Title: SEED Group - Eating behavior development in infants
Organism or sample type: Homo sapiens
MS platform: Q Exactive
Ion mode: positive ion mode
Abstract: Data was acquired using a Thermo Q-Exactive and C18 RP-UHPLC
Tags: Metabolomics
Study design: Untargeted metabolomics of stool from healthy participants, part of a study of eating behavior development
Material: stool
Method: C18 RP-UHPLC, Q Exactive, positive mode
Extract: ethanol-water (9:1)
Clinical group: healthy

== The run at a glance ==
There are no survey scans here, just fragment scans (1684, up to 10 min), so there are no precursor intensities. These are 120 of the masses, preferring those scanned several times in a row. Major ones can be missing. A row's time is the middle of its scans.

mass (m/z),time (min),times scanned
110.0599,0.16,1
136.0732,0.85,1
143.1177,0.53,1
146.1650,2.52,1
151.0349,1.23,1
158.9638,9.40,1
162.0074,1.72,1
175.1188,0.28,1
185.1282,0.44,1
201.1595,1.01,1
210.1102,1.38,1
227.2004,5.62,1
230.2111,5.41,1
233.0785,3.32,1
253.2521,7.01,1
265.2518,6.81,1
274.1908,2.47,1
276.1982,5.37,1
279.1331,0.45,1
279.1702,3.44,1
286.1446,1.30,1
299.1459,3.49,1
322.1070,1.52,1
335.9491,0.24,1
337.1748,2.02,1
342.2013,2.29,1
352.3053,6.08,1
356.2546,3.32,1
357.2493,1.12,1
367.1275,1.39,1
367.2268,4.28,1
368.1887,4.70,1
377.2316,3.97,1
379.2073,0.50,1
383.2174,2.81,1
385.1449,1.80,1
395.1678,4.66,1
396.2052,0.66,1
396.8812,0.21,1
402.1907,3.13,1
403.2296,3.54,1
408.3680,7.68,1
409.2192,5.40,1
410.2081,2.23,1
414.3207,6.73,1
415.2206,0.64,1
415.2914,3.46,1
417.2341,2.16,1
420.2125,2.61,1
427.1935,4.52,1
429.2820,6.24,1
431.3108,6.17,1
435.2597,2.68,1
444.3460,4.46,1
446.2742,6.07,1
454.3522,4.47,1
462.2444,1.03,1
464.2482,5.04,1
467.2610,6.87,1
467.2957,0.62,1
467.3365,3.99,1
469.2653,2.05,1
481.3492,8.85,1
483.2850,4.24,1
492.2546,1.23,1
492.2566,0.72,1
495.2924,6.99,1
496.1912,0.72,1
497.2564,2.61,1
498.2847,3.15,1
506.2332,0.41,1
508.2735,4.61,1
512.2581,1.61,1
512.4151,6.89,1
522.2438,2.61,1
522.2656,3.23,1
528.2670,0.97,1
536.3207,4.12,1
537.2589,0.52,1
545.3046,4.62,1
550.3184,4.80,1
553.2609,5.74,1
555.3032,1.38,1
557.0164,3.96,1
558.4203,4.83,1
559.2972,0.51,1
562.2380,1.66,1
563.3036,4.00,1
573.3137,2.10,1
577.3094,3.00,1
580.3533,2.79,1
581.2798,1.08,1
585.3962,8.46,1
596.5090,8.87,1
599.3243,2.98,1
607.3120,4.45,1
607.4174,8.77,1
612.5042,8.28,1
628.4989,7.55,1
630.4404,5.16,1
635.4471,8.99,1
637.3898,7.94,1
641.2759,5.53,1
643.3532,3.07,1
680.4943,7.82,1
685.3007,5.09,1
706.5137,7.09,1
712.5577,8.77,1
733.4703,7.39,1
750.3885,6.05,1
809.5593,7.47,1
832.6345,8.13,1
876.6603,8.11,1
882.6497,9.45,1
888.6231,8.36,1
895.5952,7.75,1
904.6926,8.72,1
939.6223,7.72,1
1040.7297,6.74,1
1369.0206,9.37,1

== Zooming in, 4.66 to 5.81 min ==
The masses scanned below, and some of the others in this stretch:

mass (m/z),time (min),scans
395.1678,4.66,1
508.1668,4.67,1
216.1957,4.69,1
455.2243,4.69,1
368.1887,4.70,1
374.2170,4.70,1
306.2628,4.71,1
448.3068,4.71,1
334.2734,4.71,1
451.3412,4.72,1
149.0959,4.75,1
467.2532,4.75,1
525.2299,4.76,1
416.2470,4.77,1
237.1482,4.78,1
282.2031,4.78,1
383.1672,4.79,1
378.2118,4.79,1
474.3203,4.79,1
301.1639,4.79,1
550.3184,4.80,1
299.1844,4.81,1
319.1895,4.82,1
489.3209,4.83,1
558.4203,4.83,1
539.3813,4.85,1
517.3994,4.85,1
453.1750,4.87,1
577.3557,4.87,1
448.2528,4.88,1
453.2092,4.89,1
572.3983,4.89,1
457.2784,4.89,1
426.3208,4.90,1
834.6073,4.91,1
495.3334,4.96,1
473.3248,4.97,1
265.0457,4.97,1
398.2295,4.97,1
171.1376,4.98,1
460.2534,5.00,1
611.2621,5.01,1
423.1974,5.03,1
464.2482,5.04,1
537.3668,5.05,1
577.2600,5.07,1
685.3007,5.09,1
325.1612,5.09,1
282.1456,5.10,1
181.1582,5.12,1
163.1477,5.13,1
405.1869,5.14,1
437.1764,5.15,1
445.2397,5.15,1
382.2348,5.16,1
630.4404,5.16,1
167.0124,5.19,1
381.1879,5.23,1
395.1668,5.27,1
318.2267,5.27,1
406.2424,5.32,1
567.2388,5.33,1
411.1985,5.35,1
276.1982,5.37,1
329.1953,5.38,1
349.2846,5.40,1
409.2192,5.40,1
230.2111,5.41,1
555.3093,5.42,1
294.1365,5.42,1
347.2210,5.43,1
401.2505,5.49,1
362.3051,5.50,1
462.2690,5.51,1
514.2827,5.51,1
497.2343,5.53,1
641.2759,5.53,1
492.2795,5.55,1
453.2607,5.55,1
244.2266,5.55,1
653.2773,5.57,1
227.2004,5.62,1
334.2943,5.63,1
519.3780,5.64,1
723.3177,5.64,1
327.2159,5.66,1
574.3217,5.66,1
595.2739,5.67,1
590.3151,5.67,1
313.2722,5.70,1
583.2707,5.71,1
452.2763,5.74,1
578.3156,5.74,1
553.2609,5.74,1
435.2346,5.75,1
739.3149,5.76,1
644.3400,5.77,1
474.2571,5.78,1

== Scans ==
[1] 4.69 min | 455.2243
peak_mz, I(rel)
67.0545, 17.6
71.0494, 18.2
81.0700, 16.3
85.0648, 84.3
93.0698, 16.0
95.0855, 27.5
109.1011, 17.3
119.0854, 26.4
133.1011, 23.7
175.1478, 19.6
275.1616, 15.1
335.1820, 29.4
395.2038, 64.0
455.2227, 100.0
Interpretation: Ion C21H36NaO9+, likely [M+Na]+ of C21H36O9; structure open. Confidence 0.77.
Peaks: 455.2227 precursor; 395.2038 C19H32NaO7+ (loss of C2H4O2); 335.1820 C17H28NaO5+; 275.1616 C15H24NaO3+; 175.1478 C13H19+; 119.0854 C9H11+; 109.1011 C8H13+; 95.0855 C7H11+; 93.0698 C7H9+; 85.0648 C5H9O+; 81.0700 C6H9+; 71.0494 C4H7O+; 67.0545 C5H7+

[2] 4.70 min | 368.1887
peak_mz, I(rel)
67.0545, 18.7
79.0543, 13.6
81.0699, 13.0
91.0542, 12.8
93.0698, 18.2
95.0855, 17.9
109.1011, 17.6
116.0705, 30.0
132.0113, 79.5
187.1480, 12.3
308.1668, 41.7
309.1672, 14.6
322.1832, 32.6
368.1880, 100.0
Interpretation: Ion C19H30NO4S+, likely [M+H]+ of C19H29NO4S; structure open. Confidence 0.91.
Peaks: 368.1880 precursor; 322.1832 C18H28NO2S+ (loss of CH2O2); 308.1668 C17H26NO2S+ (loss of C2H4O2); 187.1480 C14H19+; 132.0113 C4H6NO2S+; 116.0705 C5H10NO2+; 109.1011 C8H13+; 95.0855 C7H11+; 93.0698 C7H9+; 91.0542 C7H7+; 81.0699 C6H9+; 79.0543 C6H7+; 67.0545 C5H7+

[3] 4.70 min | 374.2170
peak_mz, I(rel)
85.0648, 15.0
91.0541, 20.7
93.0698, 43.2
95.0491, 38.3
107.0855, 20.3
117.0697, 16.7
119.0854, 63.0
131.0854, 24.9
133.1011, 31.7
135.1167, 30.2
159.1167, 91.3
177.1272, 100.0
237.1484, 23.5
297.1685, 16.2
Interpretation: Ion C18H32NO7+, likely [M+NH4]+ of C18H28O7; structure open. Confidence 0.99.
Peaks: 297.1685 C16H25O5+ (loss of C2H7NO2); 237.1484 C14H21O3+; 177.1272 C12H17O+; 159.1167 C12H15+; 135.1167 C10H15+; 131.0854 C10H11+; 119.0854 C9H11+; 117.0697 C9H9+; 107.0855 C8H11+; 95.0491 C6H7O+; 93.0698 C7H9+; 91.0541 C7H7+; 85.0648 C5H9O+

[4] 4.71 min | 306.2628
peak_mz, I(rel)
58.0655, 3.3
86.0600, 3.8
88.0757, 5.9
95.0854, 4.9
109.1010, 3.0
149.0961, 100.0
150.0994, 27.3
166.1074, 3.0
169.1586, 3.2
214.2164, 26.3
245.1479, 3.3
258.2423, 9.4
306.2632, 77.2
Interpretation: Tentative composition C16H36NO4+. A better scan would help confirm this. Confidence 0.86.
Structure candidates for C16H35NO4 [M+H]+, most likely first: 0.07 3-[decyl(2,3-dihydroxypropyl)amino]propane-1,2-diol, CCCCCCCCCCN(CC(O)CO)CC(O)CO; 0.05 CCCCCCCCCC[N+]([O-])(CCO)CCOCCO (in silico); 0.88 something else
Peaks: 306.2632 precursor; 258.2423 C15H32NO2+ (loss of CH4O2); 214.2164 C13H28NO+ (loss of C3H8O3); 149.0961 C10H13O+; 95.0854 C7H11+; 88.0757 C4H10NO+

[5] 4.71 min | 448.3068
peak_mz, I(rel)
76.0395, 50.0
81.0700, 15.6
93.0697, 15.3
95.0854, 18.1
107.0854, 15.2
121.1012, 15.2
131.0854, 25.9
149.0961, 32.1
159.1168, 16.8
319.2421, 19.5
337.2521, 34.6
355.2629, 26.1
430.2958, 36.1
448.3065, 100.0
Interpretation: Tentative composition C26H42NO5+. A better scan would help confirm this. Confidence 0.63.
Peaks: 448.3065 precursor; 430.2958 C26H40NO4+ (loss of H2O); 355.2629 C24H35O2+ (loss of C2H7NO3); 337.2521 C24H33O+; 319.2421 C24H31+; 159.1168 C12H15+; 149.0961 C10H13O+; 131.0854 C10H11+; 121.1012 C9H13+; 107.0854 C8H11+; 95.0854 C7H11+; 93.0697 C7H9+; 81.0700 C6H9+; 76.0395 C2H6NO2+

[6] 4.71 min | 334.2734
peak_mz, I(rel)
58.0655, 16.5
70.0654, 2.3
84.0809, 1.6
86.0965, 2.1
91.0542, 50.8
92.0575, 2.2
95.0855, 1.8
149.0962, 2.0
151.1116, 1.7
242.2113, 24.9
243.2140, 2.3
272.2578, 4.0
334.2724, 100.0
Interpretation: Ion C21H36NO2+, likely [M]+ of C21H36NO2; structure open. Confidence 0.96. Class: Benzene and substituted derivatives.
Structure candidates for C21H36NO2 [M]+, most likely first: 0.20 C[N+](C)(CCCCCCCCCCCC(=O)O)Cc1ccccc1 (in silico); 0.80 something else
Peaks: 334.2724 precursor; 242.2113 C14H28NO2+ (loss of C7H8); 91.0542 C7H7+; 86.0965 C5H12N+; 70.0654 C4H8N+; 58.0655 C3H8N+

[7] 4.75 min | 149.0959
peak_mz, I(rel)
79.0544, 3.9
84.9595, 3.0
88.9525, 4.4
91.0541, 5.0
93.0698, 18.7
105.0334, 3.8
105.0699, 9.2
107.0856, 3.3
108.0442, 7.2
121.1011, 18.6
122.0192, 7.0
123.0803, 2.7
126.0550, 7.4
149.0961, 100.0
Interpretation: The ion is C10H13O+. Confidence 1.00.
Structure candidates for C10H12O [M+H]+, most likely first: 0.47 Mesitaldehyde, Cc1cc(C)c(C=O)c(C)c1; 0.05 8-methyltetracyclo[4.3.0.01,3.06,8]nonan-9-one, CC12CC13CCC1CC13C2=O; 0.05 3,3a,4,5-tetrahydro-2H-indene-4-carbaldehyde, O=CC1CC=CC2=CCCC21; 0.43 something else
Peaks: 149.0961 precursor; 123.0803 C8H11O+ (loss of C2H2); 121.1011 C9H13+ (loss of CO); 107.0856 C8H11+ (loss of C2H2O); 105.0699 C8H9+ (loss of C2H4O); 105.0334 C7H5O+ (loss of C3H8); 93.0698 C7H9+ (loss of C3H4O); 91.0541 C7H7+ (loss of C3H6O); 79.0544 C6H7+ (loss of C4H6O)

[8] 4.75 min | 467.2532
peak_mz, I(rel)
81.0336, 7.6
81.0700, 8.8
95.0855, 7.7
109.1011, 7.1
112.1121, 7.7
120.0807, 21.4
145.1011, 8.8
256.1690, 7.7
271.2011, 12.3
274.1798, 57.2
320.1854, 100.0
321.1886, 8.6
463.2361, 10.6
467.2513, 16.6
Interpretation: The ion is C27H35N2O5+. Confidence 0.95.
Peaks: 467.2513 precursor; 320.1854 C18H26NO4+; 274.1798 C17H24NO2+; 271.2011 C14H27N2O3+; 256.1690 C17H22NO+; 145.1011 C11H13+; 120.0807 C8H10N+; 112.1121 C7H14N+; 109.1011 C8H13+; 95.0855 C7H11+; 81.0700 C6H9+; 81.0336 C5H5O+

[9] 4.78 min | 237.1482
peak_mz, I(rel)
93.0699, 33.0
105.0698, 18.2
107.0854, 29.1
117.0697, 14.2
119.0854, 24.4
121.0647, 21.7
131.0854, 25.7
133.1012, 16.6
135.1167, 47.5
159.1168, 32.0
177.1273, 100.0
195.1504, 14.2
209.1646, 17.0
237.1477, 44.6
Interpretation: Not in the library, but it fragments like Jasmonic acid (CCC=CCC1C(=O)CCC1CC(=O)O) offset by +26.0157 = +C2H2. So [M+H]+ of C14H20O3. The scaffold is a hypothesis.
Peaks: 237.1477 precursor; 177.1273 C12H17O+ (loss of C2H4O2); 159.1168 C12H15+ (loss of C2H6O3); 135.1167 C10H15+; 131.0854 C10H11+; 121.0647 C8H9O+; 119.0854 C9H11+; 117.0697 C9H9+; 107.0854 C8H11+; 105.0698 C8H9+; 93.0699 C7H9+

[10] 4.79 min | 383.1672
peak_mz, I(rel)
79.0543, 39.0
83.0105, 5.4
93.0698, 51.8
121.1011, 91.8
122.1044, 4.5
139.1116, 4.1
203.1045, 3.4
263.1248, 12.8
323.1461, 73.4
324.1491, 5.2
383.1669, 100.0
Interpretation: Ion C17H28NaO8+, likely [M+Na]+ of C17H28O8; structure open. Confidence 0.95.
Structure candidates for C17H28O8 [M+Na]+, most likely first: 0.06 4,6,8-triacetyloxynonan-2-yl acetate, CC(=O)OC(C)CC(CC(CC(C)OC(C)=O)OC(C)=O)OC(C)=O; 0.04 [(2R,3R,4R,5S)-3,4,5-triacetyloxynonan-2-yl] acetate, CCCCC(OC(C)=O)C(OC(C)=O)C(OC(C)=O)C(C)OC(C)=O; 0.90 something else
Peaks: 383.1669 precursor; 323.1461 C15H24NaO6+ (loss of C2H4O2); 263.1248 C13H20NaO4+; 139.1116 C9H15O+; 121.1011 C9H13+; 93.0698 C7H9+; 83.0105 C2H4NaO2+; 79.0543 C6H7+

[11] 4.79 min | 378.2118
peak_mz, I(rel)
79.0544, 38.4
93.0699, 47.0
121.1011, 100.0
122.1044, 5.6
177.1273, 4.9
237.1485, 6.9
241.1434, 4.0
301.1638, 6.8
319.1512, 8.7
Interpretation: Appears at about the same time as scan 10, and the two masses fit one molecule, C17H28O8, as [M+Na]+ there and [M+NH4]+ here. So this ion is probably C17H32NO8+.
Structure candidates for C17H28O8 [M+NH4]+, most likely first: 0.21 4,6,8-triacetyloxynonan-2-yl acetate, CC(=O)OC(C)CC(CC(CC(C)OC(C)=O)OC(C)=O)OC(C)=O; 0.14 [5-acetyloxy-3,3-bis(2-acetyloxyethyl)pentyl] acetate, CC(=O)OCCC(CCOC(C)=O)(CCOC(C)=O)CCOC(C)=O; 0.06 [(2R,3R,4R,5S)-3,4,5-triacetyloxynonan-2-yl] acetate, CCCCC(OC(C)=O)C(OC(C)=O)C(OC(C)=O)C(C)OC(C)=O; 0.59 something else
Peaks: 301.1638 C15H25O6+ (loss of C2H7NO2); 237.1485 C14H21O3+; 177.1273 C12H17O+; 121.1011 C9H13+; 93.0699 C7H9+; 79.0544 C6H7+

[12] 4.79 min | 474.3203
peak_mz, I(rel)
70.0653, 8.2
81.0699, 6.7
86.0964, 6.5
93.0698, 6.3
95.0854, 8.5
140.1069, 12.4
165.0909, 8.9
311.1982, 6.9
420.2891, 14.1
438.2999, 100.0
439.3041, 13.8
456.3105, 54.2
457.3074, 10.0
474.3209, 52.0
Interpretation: The ion is C28H44NO5+. Confidence 1.00.
Peaks: 474.3209 precursor; 456.3105 C28H42NO4+ (loss of H2O); 438.2999 C28H40NO3+ (loss of 2 H2O); 420.2891 C28H38NO2+ (loss of 3 H2O); 165.0909 C10H13O2+; 140.1069 C8H14NO+; 95.0854 C7H11+; 93.0698 C7H9+; 86.0964 C5H12N+; 81.0699 C6H9+; 70.0653 C4H8N+

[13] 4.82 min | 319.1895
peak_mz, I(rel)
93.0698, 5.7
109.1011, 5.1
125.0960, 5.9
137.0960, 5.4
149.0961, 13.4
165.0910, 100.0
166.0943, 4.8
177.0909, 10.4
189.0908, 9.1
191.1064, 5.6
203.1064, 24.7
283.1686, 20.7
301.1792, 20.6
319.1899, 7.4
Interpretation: The ion is C19H27O4+. Confidence 1.00.
Peaks: 319.1899 precursor; 301.1792 C19H25O3+ (loss of H2O); 283.1686 C19H23O2+ (loss of 2 H2O); 203.1064 C13H15O2+; 191.1064 C12H15O2+; 189.0908 C12H13O2+; 177.0909 C11H13O2+; 165.0910 C10H13O2+; 149.0961 C10H13O+; 137.0960 C9H13O+; 125.0960 C8H13O+; 109.1011 C8H13+; 93.0698 C7H9+

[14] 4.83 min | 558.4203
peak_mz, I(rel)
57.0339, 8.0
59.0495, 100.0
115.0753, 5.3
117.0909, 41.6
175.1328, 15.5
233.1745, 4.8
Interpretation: [M+NH4]+ of C27H56O10: PPG (9), CC(O)COC(C)COC(C)COC(C)COC(C)COC(C)COC(C)COC(C)COC(C)CO. Confidence 0.97. Class: Organooxygen compounds.
Structure candidates for C27H56O10 [M+NH4]+, most likely first: 0.97 PPG (9), CC(O)COC(C)COC(C)COC(C)COC(C)COC(C)COC(C)COC(C)COC(C)CO; 0.03 something else
Peaks: 233.1745 C12H25O4+; 175.1328 C9H19O3+; 117.0909 C6H13O2+; 115.0753 C6H11O2+; 59.0495 C3H7O+; 57.0339 C3H5O+

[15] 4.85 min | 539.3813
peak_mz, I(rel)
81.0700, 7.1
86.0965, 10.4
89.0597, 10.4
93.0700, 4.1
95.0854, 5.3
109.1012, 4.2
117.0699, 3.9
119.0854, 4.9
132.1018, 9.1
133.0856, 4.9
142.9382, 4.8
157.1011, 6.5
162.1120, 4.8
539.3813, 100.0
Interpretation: The ion is C31H52N2NaO4+. Confidence 0.97. Class: Steroids and steroid derivatives. Another ion of the same compound would help confirm this.
Peaks: 539.3813 precursor; 162.1120 C7H16NO3+; 157.1011 C12H13+; 132.1018 C6H14NO2+; 119.0854 C9H11+; 117.0699 C9H9+; 109.1012 C8H13+; 95.0854 C7H11+; 93.0700 C7H9+; 86.0965 C5H12N+; 81.0700 C6H9+

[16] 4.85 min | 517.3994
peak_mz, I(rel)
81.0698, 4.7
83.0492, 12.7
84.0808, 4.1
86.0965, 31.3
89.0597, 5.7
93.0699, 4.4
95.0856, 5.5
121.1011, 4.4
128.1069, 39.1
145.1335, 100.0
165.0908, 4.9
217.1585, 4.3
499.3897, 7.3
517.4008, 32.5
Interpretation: Level 3: related to the [M+H]+ ion of N-acetyl-cadaverine-CDCA, CC(=O)NCCCCCNC(=O)CCC(C)C1CCC2C3C(O)CC4CC(O)CCC4(C)C3CCC12C, with -H2 (-2.0157 Da). So [M+H]+ of C31H52N2O4. The link is tentative.
Peaks: 517.4008 precursor; 145.1335 C7H17N2O+; 128.1069 C7H14NO+; 121.1011 C9H13+; 95.0856 C7H11+; 93.0699 C7H9+; 86.0965 C5H12N+; 84.0808 C5H10N+; 83.0492 C5H7O+; 81.0698 C6H9+

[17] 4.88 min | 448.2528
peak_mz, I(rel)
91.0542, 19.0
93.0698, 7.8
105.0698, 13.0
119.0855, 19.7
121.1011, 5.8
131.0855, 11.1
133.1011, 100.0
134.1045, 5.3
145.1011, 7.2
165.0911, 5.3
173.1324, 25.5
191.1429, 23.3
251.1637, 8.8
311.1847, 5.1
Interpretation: Ion C21H38NO9+, likely [M+NH4]+ of C21H34O9; structure open. Confidence 0.97.
Peaks: 311.1847 C17H27O5+; 251.1637 C15H23O3+; 191.1429 C13H19O+; 173.1324 C13H17+; 165.0911 C10H13O2+; 145.1011 C11H13+; 131.0855 C10H11+; 121.1011 C9H13+; 119.0855 C9H11+; 105.0698 C8H9+; 93.0698 C7H9+; 91.0542 C7H7+

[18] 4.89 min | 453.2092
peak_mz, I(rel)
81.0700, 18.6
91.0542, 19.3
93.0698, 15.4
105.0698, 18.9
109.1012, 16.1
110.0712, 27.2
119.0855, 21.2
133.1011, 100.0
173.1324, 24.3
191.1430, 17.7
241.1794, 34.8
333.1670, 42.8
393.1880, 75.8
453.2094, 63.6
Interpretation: Appears at about the same time as scan 17, and together they fit one molecule, C21H34O9, as [M+NH4]+ there and [M+Na]+ here. That would make the ion C21H34NaO9+.
Peaks: 453.2094 precursor; 393.1880 C19H30NaO7+ (loss of C2H4O2); 333.1670 C17H26NaO5+; 241.1794 C14H25O3+; 191.1430 C13H19O+; 173.1324 C13H17+; 119.0855 C9H11+; 109.1012 C8H13+; 105.0698 C8H9+; 93.0698 C7H9+; 91.0542 C7H7+; 81.0700 C6H9+

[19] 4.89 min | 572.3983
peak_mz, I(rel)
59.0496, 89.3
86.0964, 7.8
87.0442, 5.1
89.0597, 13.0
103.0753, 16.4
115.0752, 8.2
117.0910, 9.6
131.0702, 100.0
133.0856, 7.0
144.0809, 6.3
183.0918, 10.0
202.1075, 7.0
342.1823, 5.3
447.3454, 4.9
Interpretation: Ion C27H58NO11+, likely [M+NH4]+ of C27H54O11; structure open. Confidence 0.93.
Structure candidates for C27H54O11 [M+NH4]+, most likely first: 0.10 CC(O)COC(C)COC(C)COC(C)COC(C)COC(C)COC(C)COC(C)COC(C)C(=O)O (in silico); 0.08 CC(O)COC(C)COC(C)COC(C)C(=O)OC(C)COC(C)COC(C)COC(C)COC(C)CO; 0.07 CC(O)COC(C)COC(C)COC(C)COC(C)COC(C)COC(C)COC(C)COCCC(=O)O; 0.75 something else
Peaks: 202.1075 C9H16NO4+; 131.0702 C6H11O3+; 117.0910 C6H13O2+; 115.0752 C6H11O2+; 103.0753 C5H11O2+; 89.0597 C4H9O2+; 87.0442 C4H7O2+; 59.0496 C3H7O+

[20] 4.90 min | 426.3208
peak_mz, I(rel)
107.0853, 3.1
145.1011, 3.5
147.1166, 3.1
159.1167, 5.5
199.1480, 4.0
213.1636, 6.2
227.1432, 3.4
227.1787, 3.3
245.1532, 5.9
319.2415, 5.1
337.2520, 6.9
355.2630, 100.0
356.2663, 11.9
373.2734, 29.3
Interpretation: Putatively cholic acid (C24H40O5, [M+NH4]+): CC(CCC(=O)O)C1CCC2C3C(O)CC4CC(O)CCC4(C)C3CC(O)C12C.
Peaks: 373.2734 C24H37O3+ (loss of 2 H2O + NH3); 355.2630 C24H35O2+; 337.2520 C24H33O+; 227.1787 C17H23+; 227.1432 C16H19O+; 213.1636 C16H21+; 199.1480 C15H19+; 159.1167 C12H15+; 147.1166 C11H15+; 145.1011 C11H13+; 107.0853 C8H11+

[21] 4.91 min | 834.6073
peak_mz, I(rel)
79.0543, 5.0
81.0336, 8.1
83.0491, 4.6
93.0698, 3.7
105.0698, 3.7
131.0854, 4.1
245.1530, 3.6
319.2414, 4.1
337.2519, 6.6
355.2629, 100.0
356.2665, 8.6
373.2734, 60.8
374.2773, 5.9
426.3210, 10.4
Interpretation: Appears at about the same time as scan 20, and together they fit one molecule, C24H40O5, as [M+NH4]+ there and [2M+NH4]+ here. That would make the ion C48H84NO10+.
Peaks: 426.3210 C24H44NO5+; 373.2734 C24H37O3+; 355.2629 C24H35O2+; 337.2519 C24H33O+; 319.2414 C24H31+; 131.0854 C10H11+; 83.0491 C5H7O+; 81.0336 C5H5O+; 79.0543 C6H7+

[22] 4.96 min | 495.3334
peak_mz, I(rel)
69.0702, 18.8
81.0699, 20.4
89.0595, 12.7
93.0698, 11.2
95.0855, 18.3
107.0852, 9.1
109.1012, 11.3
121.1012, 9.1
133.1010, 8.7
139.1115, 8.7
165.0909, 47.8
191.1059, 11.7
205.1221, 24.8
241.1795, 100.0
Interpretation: The ion is C28H47O7+. Confidence 0.93.
Peaks: 241.1795 C14H25O3+; 205.1221 C13H17O2+; 191.1059 C12H15O2+; 165.0909 C10H13O2+; 139.1115 C9H15O+; 121.1012 C9H13+; 109.1012 C8H13+; 107.0852 C8H11+; 95.0855 C7H11+; 93.0698 C7H9+; 81.0699 C6H9+; 69.0702 C5H9+

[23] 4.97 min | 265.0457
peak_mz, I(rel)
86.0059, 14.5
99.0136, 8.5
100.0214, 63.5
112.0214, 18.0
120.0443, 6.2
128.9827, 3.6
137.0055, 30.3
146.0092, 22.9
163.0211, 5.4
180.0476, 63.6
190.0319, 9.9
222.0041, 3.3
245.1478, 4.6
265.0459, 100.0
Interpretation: Ion C12H13N2OS2+, likely [M+H]+ of C12H12N2OS2; structure open. Confidence 0.98.
Structure candidates for C12H12N2OS2 [M+H]+, most likely first: 0.15 Oc1ccccc1C1=NC(C2N=CCS2)CS1 (in silico); 0.85 something else
Peaks: 265.0459 precursor; 222.0041 C10H8NOS2+ (loss of C2H5N); 190.0319 C10H8NOS+ (loss of C2H5NS); 180.0476 C9H10NOS+ (loss of C3H3NS); 163.0211 C9H7OS+; 146.0092 C5H8NS2+; 137.0055 C7H5OS+; 128.9827 C5H5S2+; 120.0443 C7H6NO+; 112.0214 C5H6NS+; 100.0214 C4H6NS+; 86.0059 C3H4NS+

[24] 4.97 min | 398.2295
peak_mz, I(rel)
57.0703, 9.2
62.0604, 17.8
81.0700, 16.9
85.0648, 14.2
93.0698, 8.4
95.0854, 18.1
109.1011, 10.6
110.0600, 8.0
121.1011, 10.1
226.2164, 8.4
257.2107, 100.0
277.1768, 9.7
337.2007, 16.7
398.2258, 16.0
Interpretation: Fragments are those of a lysophosphatidylethanolamine. Mass fits LPE 12:0, C17H36NO7P, as [M+H]+. Branching and the place of the chain on the backbone are not determined.
Peaks: 398.2258 precursor; 257.2107 C15H29O3+; 226.2164 C14H28NO+; 121.1011 C9H13+; 110.0600 C6H8NO+; 109.1011 C8H13+; 95.0854 C7H11+; 93.0698 C7H9+; 85.0648 C5H9O+; 81.0700 C6H9+; 62.0604 C2H8NO+; 57.0703 C4H9+

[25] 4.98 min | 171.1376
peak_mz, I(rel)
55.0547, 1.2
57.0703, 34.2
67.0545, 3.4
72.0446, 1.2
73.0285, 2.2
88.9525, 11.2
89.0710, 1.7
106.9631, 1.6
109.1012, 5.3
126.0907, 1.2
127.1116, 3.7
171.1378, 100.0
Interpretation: The ion is C10H19O2+. May be an in-source fragment. Confidence 0.93.
Peaks: 171.1378 precursor; 127.1116 C8H15O+ (loss of C2H4O); 109.1012 C8H13+ (loss of C2H6O2); 73.0285 C3H5O2+ (loss of C7H14); 67.0545 C5H7+; 57.0703 C4H9+

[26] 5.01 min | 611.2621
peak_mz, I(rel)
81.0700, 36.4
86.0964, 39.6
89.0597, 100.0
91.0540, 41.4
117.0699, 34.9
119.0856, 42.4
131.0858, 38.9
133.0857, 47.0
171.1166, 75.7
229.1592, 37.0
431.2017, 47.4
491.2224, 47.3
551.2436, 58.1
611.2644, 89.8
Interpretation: Mass differences fit C2H4O2 to 551.2436. By mass alone: 171.1166 C13H15+, 131.0858 C10H11+, 119.0856 C9H11+, 117.0699 C9H9+, 91.0540 C7H7+, 89.0597 C4H9O2+, 86.0964 C5H12N+, 81.0700 C6H9+. Candidate ion formulas, none certain: C25H43N2O15+, score 0.09. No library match.

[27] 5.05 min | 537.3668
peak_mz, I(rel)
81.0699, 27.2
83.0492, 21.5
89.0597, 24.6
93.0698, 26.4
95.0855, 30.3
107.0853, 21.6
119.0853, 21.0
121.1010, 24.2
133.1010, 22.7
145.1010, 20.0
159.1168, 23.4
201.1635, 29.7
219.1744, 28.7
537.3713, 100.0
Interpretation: By mass alone: 159.1168 C12H15+, 145.1010 C11H13+, 121.1010 C9H13+, 119.0853 C9H11+, 107.0853 C8H11+, 95.0855 C7H11+, 93.0698 C7H9+, 89.0597 C4H9O2+, 83.0492 C5H7O+, 81.0699 C6H9+. Formula: undetermined. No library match.

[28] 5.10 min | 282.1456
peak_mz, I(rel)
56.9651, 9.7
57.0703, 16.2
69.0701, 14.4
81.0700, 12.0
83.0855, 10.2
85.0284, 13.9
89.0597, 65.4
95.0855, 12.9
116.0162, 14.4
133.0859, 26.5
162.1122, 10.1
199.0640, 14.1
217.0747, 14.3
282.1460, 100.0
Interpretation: By mass alone: 95.0855 C7H11+, 89.0597 C4H9O2+, 85.0284 C4H5O2+, 83.0855 C6H11+, 81.0700 C6H9+, 69.0701 C5H9+, 57.0703 C4H9+. Candidate ion formulas, none certain: C11H25NO5P+, score 0.15. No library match.

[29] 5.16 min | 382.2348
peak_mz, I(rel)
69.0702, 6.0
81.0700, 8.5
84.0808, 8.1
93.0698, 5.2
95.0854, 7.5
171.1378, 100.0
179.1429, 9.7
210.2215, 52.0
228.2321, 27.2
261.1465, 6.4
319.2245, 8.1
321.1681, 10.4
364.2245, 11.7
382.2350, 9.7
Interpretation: Mass differences fit H2O to 364.2245. Candidate ion formulas, none certain: C17H37NO6P+, score 0.73; C19H32N3O5+, score 0.14. If right, neutral C17H36NO6P, [M+H]+. If C17H37NO6P+: fragment formulas: 364.2245 C17H35NO5P+, 228.2321 C14H30NO+, 210.2215 C14H28N+, 179.1429 C12H19O+, 171.1378 C10H19O2+, 95.0854 C7H11+, 93.0698 C7H9+, 84.0808 C5H10N+, 81.0700 C6H9+, 69.0702 C5H9+. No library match.

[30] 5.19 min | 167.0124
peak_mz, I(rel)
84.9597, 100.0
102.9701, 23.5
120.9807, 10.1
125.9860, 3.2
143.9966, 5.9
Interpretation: Likely calcium adduct ion: CaC5H7N2O2+. Confidence 0.89.

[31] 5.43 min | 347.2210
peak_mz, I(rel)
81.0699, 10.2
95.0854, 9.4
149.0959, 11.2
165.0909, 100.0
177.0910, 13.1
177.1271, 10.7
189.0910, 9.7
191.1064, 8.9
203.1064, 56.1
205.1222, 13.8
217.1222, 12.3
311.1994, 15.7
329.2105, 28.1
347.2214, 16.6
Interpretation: Ion C21H31O4+, likely [M+H]+ of C21H30O4; structure open. Confidence 0.96.
Structure candidates for C21H30O4 [M+H]+, most likely first: 0.13 Cc1c(C)c2c(c(C)c1O)C=CC(C)(CCCC(C)CCC(=O)O)O2 (in silico); 0.87 something else
Peaks: 347.2214 precursor; 329.2105 C21H29O3+ (loss of H2O); 311.1994 C21H27O2+ (loss of 2 H2O); 217.1222 C14H17O2+; 205.1222 C13H17O2+; 203.1064 C13H15O2+; 191.1064 C12H15O2+; 189.0910 C12H13O2+; 177.1271 C12H17O+; 177.0910 C11H13O2+; 165.0909 C10H13O2+; 149.0959 C10H13O+; 95.0854 C7H11+; 81.0699 C6H9+

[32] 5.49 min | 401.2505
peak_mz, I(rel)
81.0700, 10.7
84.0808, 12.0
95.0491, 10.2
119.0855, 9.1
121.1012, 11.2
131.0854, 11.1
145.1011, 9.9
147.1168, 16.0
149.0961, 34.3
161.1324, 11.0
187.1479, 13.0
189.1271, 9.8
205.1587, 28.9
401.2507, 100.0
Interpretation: By mass alone: 161.1324 C12H17+, 149.0961 C10H13O+, 147.1168 C11H15+, 145.1011 C11H13+, 131.0854 C10H11+, 121.1012 C9H13+, 119.0855 C9H11+, 95.0491 C6H7O+, 84.0808 C5H10N+, 81.0700 C6H9+. Formula: undetermined. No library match.

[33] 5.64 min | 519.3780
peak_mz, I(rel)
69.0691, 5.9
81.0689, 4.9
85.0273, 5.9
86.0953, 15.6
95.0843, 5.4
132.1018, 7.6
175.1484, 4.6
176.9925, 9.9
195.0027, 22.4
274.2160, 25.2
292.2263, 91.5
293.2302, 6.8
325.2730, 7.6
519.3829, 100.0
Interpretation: By mass alone: 132.1018 C6H14NO2+, 69.0691 C5H9+. Formula: undetermined. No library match.

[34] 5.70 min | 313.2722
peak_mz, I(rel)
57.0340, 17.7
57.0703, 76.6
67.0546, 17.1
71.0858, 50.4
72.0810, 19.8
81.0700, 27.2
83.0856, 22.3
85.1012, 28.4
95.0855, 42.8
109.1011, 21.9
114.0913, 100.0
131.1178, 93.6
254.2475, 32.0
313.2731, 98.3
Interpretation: Tentative composition C19H37O3+. Confidence 0.68.
Peaks: 313.2731 precursor; 109.1011 C8H13+; 95.0855 C7H11+; 85.1012 C6H13+; 83.0856 C6H11+; 81.0700 C6H9+; 71.0858 C5H11+; 67.0546 C5H7+; 57.0703 C4H9+; 57.0340 C3H5O+

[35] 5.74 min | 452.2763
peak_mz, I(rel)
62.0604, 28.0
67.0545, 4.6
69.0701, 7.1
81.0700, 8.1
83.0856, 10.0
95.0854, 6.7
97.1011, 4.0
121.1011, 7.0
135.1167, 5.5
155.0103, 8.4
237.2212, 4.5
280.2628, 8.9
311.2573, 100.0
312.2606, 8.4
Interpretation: Fragments are those of a lysophosphatidylethanolamine. Mass fits LPE 16:1, C21H42NO7P, as [M+H]+.
Peaks: 311.2573 C19H35O3+; 280.2628 C18H34NO+; 237.2212 C16H29O+; 155.0103 C3H8O5P+; 135.1167 C10H15+; 121.1011 C9H13+; 97.1011 C7H13+; 95.0854 C7H11+; 83.0856 C6H11+; 81.0700 C6H9+; 69.0701 C5H9+; 67.0545 C5H7+; 62.0604 C2H8NO+

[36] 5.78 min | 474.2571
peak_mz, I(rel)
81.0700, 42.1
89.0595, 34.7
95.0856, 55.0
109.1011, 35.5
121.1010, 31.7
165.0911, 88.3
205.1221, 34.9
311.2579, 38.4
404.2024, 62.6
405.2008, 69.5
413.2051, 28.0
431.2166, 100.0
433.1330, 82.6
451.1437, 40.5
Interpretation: Appears at about the same time as scan 35, and the two masses fit one molecule, C21H42NO7P, as [M+H]+ there and [M+Na]+ here. The ion is then C21H42NNaO7P+.
Peaks: 431.2166 C19H37NaO7P+ (loss of C2H5N); 413.2051 C19H35NaO6P+ (loss of C2H7NO); 405.2008 C17H35NaO7P+ (loss of C4H7N); 311.2579 C19H35O3+; 205.1221 C13H17O2+; 165.0911 C10H13O2+; 121.1010 C9H13+; 109.1011 C8H13+; 95.0856 C7H11+; 89.0595 C4H9O2+; 81.0700 C6H9+

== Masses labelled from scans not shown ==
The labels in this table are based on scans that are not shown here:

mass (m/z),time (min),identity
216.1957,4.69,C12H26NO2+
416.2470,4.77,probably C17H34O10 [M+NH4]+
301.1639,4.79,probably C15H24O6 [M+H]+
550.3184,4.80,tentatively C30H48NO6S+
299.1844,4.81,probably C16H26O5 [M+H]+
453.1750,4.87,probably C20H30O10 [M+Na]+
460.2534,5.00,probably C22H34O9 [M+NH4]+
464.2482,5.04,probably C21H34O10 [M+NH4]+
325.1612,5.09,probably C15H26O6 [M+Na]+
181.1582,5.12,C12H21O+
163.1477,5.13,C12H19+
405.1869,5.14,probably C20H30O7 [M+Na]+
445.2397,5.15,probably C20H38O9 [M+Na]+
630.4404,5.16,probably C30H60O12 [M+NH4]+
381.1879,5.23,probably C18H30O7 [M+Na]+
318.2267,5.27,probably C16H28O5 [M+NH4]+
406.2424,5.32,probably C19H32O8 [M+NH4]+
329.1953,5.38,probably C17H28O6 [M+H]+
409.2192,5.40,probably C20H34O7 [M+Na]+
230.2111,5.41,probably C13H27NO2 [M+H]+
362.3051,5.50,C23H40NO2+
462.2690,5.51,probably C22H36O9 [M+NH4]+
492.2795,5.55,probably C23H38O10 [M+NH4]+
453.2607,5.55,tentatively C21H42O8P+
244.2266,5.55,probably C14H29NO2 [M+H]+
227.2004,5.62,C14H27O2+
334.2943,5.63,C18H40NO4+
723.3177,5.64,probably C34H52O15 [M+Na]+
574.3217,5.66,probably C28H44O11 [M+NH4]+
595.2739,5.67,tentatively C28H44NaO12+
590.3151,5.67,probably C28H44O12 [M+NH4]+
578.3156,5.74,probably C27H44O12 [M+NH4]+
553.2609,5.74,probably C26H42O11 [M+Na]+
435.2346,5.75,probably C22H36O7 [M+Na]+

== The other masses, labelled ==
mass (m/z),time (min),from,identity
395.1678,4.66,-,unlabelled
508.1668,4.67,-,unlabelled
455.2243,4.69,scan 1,probably C21H36O9 [M+Na]+
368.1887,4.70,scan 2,probably C19H29NO4S [M+H]+
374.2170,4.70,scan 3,probably C18H28O7 [M+NH4]+
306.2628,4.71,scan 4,tentatively C16H36NO4+
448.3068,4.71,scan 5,tentatively C26H42NO5+
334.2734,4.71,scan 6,probably C21H36NO2 [M]+
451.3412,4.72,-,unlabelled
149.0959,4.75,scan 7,C10H13O+
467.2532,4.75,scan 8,C27H35N2O5+
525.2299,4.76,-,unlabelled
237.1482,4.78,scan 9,probably C14H20O3 [M+H]+
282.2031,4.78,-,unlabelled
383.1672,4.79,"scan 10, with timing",probably [M+Na]+ of the molecule that gives 378.2118 (C17H28O8)
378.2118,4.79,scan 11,probably C17H28O8 [M+NH4]+
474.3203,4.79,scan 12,C28H44NO5+
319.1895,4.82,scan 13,C19H27O4+
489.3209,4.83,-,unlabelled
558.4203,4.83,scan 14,"PPG (9), C27H56O10 [M+NH4]+, usually a lab contaminant"
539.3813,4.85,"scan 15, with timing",probably [M+Na]+ of the molecule that gives 517.3994 (C31H52N2O4)
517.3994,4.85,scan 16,probably C31H52N2O4 [M+H]+
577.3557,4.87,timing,probably [M+Na]+ of the molecule that gives 572.3983 (C27H54O11)
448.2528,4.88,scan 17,probably C21H34O9 [M+NH4]+
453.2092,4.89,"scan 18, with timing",probably [M+Na]+ of the molecule that gives 448.2528 (C21H34O9)
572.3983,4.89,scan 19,probably C27H54O11 [M+NH4]+
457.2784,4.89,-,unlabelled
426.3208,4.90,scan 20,"putatively cholic acid, C24H40O5 [M+NH4]+"
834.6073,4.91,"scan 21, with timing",probably [2M+NH4]+ of the molecule that gives 426.3208 (putatively cholic acid)
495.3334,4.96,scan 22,C28H47O7+
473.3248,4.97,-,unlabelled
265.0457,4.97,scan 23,probably C12H12N2OS2 [M+H]+
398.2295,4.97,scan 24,"LPE 12:0, C17H36NO7P [M+H]+"
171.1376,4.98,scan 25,C10H19O2+
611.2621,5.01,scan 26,unlabelled
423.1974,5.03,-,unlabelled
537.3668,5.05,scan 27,unlabelled
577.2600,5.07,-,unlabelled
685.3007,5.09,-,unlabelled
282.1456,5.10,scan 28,unlabelled
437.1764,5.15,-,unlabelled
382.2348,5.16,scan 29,unlabelled
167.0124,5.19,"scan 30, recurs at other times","probably a calcium adduct ion (perhaps background, or a peak's tail)"
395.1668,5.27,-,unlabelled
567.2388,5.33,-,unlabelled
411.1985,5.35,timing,probably [M+Na]+ of the molecule that gives 406.2424 (C19H32O8)
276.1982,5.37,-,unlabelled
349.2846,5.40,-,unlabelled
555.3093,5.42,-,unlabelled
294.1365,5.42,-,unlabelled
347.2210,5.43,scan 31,probably C21H30O4 [M+H]+
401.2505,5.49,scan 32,unlabelled
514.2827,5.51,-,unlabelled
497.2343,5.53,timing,probably [M+Na]+ of the molecule that gives 492.2795 (C23H38O10)
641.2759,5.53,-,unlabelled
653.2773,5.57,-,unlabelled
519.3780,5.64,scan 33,unlabelled
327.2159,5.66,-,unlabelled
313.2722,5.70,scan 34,tentatively C19H37O3+
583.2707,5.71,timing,probably [M+Na]+ of the molecule that gives 578.3156 (C27H44O12)
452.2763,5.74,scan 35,"LPE 16:1, C21H42NO7P [M+H]+"
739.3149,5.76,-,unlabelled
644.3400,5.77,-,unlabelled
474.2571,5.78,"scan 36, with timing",probably [M+Na]+ of the molecule that gives 452.2763 (LPE 16:1)

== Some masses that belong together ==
- At 4.79 min, 2 masses probably come from one molecule, C17H28O8: 378.2118 [M+NH4]+ and 383.1672 [M+Na]+.
- At 4.85 min, 2 masses probably come from one molecule, C31H52N2O4: 517.3994 [M+H]+ and 539.3813 [M+Na]+.
- At 4.88 min, 2 masses probably come from one molecule, C21H34O9: 448.2528 [M+NH4]+ and 453.2092 [M+Na]+.
- At 4.89 min, 2 masses probably come from one molecule, C27H54O11: 572.3983 [M+NH4]+ and 577.3557 [M+Na]+.
- At 4.90 min, 2 masses probably come from one molecule, putatively cholic acid (C24H40O5): 426.3208 [M+NH4]+ and 834.6073 [2M+NH4]+.
- At 5.32 min, 2 masses probably come from one molecule, C19H32O8: 406.2424 [M+NH4]+ and 411.1985 [M+Na]+.
- At 5.55 min, 2 masses probably come from one molecule, C23H38O10: 492.2795 [M+NH4]+ and 497.2343 [M+Na]+.
- At 5.74 min, 2 masses probably come from one molecule, LPE 16:1 (C21H42NO7P): 452.2763 [M+H]+ and 474.2571 [M+Na]+.
- At 5.74 min, 2 masses probably come from one molecule, C27H44O12: 578.3156 [M+NH4]+ and 583.2707 [M+Na]+.